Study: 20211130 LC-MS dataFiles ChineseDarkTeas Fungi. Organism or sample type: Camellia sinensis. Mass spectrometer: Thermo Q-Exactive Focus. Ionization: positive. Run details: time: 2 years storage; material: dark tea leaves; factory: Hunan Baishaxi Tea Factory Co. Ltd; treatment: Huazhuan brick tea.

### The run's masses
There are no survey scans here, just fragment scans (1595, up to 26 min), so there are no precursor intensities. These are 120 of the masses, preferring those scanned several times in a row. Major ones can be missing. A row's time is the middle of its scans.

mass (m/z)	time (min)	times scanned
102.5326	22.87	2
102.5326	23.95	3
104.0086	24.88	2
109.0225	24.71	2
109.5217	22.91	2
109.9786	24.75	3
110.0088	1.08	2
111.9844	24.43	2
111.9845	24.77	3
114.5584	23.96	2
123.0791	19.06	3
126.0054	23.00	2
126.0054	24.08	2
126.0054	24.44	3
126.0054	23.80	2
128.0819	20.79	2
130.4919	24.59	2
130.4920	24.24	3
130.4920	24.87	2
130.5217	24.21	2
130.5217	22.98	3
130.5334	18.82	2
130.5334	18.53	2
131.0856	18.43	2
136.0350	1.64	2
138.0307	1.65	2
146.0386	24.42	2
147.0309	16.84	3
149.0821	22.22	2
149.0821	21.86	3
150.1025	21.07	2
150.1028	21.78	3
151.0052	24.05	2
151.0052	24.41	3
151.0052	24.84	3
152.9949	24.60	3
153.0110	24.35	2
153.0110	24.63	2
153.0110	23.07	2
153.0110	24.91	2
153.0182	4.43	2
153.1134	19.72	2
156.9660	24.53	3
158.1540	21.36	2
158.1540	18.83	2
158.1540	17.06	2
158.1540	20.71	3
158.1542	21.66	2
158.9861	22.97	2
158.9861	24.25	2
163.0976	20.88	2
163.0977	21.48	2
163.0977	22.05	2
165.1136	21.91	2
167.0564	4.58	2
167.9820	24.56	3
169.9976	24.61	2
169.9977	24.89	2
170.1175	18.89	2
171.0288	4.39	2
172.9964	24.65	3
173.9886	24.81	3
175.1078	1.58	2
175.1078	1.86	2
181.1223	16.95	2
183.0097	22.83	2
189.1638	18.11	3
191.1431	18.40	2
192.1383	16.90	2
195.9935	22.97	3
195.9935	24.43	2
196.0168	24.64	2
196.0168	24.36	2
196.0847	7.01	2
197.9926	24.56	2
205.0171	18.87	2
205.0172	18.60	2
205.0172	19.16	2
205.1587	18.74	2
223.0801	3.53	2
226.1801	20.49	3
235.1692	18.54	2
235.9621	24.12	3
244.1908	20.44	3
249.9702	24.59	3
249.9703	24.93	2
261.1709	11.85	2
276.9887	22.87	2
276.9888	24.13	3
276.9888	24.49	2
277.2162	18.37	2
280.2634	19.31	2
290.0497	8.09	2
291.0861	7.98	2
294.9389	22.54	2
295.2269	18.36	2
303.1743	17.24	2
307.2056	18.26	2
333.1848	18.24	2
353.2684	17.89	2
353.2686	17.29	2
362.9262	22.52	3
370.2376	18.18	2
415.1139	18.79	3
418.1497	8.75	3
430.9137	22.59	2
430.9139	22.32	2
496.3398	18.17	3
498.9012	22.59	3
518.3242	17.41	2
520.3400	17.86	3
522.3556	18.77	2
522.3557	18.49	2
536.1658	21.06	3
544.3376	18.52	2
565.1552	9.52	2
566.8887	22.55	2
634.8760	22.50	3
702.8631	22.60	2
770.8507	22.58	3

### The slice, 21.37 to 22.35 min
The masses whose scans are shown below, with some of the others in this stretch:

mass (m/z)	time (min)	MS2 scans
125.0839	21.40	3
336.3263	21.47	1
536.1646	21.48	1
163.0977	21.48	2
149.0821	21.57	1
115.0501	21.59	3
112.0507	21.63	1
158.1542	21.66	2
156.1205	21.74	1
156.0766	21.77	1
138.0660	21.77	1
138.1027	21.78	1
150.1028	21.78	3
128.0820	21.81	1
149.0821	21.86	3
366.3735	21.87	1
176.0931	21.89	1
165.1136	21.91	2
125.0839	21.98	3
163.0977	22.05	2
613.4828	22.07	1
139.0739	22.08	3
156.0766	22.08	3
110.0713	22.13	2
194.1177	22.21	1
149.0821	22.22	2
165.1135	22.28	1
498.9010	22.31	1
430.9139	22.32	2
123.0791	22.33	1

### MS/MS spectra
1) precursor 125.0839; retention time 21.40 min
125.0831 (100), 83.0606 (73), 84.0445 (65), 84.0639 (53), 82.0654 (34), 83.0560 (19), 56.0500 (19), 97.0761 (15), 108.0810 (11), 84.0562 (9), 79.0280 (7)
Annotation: Low-mass fragments fit 108.0810 C7H10N+, 97.0761 C5H9N2+, 84.0562 C3H6N3+, 84.0445 C4H6NO+, 83.0606 C4H7N2+, 82.0654 C5H8N+, 56.0500 C3H6N+. Formula: undetermined. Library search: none.

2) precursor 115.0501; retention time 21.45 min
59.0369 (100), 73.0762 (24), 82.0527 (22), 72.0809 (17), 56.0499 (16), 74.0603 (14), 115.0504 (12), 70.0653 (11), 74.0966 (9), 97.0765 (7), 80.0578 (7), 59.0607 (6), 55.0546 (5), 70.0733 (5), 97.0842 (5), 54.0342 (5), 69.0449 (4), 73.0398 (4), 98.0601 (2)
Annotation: Ion formula probably C4H7N2O2+.
Peak formulas, by exact mass: 54.0342 C3H4N+ (CH3NO2 lost); 56.0499 C3H6N+ (CHNO2 lost); 59.0607 C2H7N2+ (C2O2 lost); 69.0449 C3H5N2+ (CH2O2 lost); 73.0398 C2H5N2O+ (C2H2O lost); 115.0504 C4H7N2O2+ precursor

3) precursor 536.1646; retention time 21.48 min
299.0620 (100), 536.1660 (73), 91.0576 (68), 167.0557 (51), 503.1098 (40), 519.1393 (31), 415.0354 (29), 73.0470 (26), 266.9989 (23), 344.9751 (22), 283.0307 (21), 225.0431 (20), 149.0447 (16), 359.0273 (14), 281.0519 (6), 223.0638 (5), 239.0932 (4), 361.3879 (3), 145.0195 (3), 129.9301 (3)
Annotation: Likely siloxane background ion.

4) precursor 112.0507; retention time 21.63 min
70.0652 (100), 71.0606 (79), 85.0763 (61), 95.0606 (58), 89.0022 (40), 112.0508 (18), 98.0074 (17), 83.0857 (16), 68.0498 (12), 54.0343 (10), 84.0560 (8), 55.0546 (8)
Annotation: Ion formula probably C4H6N3O+.

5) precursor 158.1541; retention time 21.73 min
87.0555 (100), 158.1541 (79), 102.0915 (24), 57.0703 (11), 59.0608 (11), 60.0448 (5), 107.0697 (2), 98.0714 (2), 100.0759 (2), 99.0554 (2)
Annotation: C9H20NO+; most likely C9H19NO as [M+H]+. No structure assigned.

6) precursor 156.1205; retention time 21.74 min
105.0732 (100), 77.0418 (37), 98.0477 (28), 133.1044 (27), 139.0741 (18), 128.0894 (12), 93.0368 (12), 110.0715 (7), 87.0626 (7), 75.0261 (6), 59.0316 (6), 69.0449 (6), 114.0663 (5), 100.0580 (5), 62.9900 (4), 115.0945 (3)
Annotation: Losses from the precursor: C2H4 to 128.0894. Formula: undetermined. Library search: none.

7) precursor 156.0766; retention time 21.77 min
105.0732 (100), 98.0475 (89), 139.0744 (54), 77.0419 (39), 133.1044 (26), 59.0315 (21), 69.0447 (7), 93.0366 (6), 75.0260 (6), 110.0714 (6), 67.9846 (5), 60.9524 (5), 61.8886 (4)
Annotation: Ion formula probably C6H10N3O2+. A better scan would help confirm this. Much of the strong signal is not assigned to this ion.

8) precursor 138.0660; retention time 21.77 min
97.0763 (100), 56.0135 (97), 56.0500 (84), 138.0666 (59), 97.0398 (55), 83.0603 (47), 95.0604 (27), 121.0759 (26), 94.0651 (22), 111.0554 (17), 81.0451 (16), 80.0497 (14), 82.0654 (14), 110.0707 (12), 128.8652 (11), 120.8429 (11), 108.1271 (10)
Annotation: The ion is C6H8N3O+.
Peak formulas, by exact mass: 56.0135 C2H2NO+ (C4H6N2 lost); 56.0500 C3H6N+ (C3H2N2O lost); 80.0497 C5H6N+ (CH2N2O lost); 81.0451 C4H5N2+ (C2H3NO lost); 82.0654 C5H8N+ (CN2O lost); 83.0603 C4H7N2+ (C2HNO lost); 95.0604 C5H7N2+ (HNCO lost); 97.0398 C4H5N2O+ (C2H3N lost); 110.0707 C5H8N3+ (CO lost); 111.0554 C5H7N2O+ (HCN lost); 138.0666 C6H8N3O+ precursor

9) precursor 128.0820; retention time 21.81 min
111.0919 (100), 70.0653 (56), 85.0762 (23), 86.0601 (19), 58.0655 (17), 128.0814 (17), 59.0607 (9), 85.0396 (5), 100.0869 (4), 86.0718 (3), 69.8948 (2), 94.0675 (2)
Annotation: Ion formula probably C5H10N3O+.
Peak formulas, by exact mass: 58.0655 C3H8N+ (C2H2N2O lost); 59.0607 C2H7N2+ (C3H3NO lost); 70.0653 C4H8N+ (CH2N2O lost); 85.0396 C3H5N2O+ (C2H5N lost); 85.0762 C4H9N2+ (HNCO lost); 86.0601 C4H8NO+ (CH2N2 lost); 128.0814 C5H10N3O+ precursor

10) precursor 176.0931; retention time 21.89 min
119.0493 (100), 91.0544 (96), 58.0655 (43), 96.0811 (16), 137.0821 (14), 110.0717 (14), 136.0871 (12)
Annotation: Ion formula probably C8H10N5+. The call may need more than this one scan.

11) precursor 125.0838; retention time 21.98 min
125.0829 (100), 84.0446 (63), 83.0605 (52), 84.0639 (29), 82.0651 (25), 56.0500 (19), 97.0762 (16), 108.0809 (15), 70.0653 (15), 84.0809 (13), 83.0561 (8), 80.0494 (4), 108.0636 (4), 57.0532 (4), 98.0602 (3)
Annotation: Low-mass fragments fit 108.0809 C7H10N+, 98.0602 C5H8NO+, 97.0762 C5H9N2+, 84.0809 C5H10N+, 84.0446 C4H6NO+, 83.0605 C4H7N2+, 82.0651 C5H8N+, 80.0494 C5H6N+, 70.0653 C4H8N+, 56.0500 C3H6N+. Formula: undetermined. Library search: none.

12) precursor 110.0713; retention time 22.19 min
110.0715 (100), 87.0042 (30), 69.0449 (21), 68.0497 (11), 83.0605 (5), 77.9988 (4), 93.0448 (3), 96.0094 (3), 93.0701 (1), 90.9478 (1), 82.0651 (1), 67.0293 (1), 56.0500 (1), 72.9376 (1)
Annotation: Ion formula probably C5H8N3+.
Peak formulas, by exact mass: 68.0497 C4H6N+ (CH2N2 lost); 69.0449 C3H5N2+ (C2H3N lost); 83.0605 C4H7N2+ (HCN lost); 93.0448 C5H5N2+ (NH3 lost); 110.0715 C5H8N3+ precursor

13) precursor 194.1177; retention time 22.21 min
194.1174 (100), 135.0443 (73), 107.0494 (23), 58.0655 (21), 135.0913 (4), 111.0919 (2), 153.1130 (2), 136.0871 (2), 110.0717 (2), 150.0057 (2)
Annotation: Tentatively (4-carboxyphenyl)methyl-trimethylazanium, C[N+](C)(C)Cc1ccc(C(=O)O)cc1 or a related isomer (C11H16NO2, [M]+).
Possible structures for C11H16NO2 [M]+ (probability): (4-carboxyphenyl)methyl-trimethylazanium, C[N+](C)(C)Cc1ccc(C(=O)O)cc1: 0.34; (3-carboxyphenyl)methyl-trimethylazanium, C[N+](C)(C)Cc1cccc(C(=O)O)c1: 0.06; something else: 0.60
Peak formulas, by exact mass: 58.0655 C3H8N+; 107.0494 C7H7O+ (C4H9NO lost); 135.0443 C8H7O2+ (C3H9N lost); 194.1174 C11H16NO2+ precursor

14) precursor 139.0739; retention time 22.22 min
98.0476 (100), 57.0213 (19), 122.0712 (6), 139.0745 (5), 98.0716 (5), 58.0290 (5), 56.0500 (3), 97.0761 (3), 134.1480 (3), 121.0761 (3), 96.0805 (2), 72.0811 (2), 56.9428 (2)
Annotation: Low-mass fragments fit 122.0712 C6H8N3+, 98.0716 C4H8N3+. Formula: undetermined. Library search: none.

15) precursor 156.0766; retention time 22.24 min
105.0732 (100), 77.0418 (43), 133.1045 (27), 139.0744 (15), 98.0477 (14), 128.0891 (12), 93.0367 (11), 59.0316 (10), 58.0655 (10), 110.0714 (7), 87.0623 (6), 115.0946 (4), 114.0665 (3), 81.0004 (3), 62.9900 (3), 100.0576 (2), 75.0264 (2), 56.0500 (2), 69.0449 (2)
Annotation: Ion formula probably C6H10N3O2+. A better scan would help confirm this. Much of the strong signal is not assigned to this ion.

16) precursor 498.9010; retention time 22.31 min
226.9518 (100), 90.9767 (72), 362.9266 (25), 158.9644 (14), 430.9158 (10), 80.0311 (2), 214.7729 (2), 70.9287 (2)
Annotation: Likely salt cluster ion.

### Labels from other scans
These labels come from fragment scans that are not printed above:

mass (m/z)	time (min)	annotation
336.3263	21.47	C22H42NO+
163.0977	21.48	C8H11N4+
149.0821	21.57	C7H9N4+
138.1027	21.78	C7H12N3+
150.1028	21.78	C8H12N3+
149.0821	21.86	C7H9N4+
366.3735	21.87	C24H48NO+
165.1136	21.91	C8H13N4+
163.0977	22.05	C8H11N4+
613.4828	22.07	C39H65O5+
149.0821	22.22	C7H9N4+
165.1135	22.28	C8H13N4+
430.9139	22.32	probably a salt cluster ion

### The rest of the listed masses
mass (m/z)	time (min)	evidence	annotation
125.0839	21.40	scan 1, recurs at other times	unassigned (perhaps background, or a peak's tail)
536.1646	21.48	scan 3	probably a siloxane background ion
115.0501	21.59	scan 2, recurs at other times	tentatively C4H7N2O2+ (perhaps background, or a peak's tail)
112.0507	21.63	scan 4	tentatively C4H6N3O+
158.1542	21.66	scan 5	probably C9H19NO [M+H]+
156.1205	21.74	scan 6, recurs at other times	unassigned (perhaps background, or a peak's tail)
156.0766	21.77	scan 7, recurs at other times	tentatively C6H10N3O2+ (the spectrum may be mixed) (perhaps background, or a peak's tail)
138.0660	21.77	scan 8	C6H8N3O+
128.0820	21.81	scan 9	tentatively C5H10N3O+
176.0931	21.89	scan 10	tentatively C8H10N5+
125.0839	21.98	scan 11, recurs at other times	unassigned (perhaps background, or a peak's tail)
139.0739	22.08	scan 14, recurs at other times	unassigned (perhaps background, or a peak's tail)
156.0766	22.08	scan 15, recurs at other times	tentatively C6H10N3O2+ (the spectrum may be mixed) (perhaps background, or a peak's tail)
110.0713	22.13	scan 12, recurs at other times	tentatively C5H8N3+ (perhaps background, or a peak's tail)
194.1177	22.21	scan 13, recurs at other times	tentatively (4-carboxyphenyl)methyl-trimethylazanium or an isomer, C11H16NO2 [M]+, usually a lab contaminant (perhaps background, or a peak's tail)
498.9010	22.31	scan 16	probably a salt cluster ion
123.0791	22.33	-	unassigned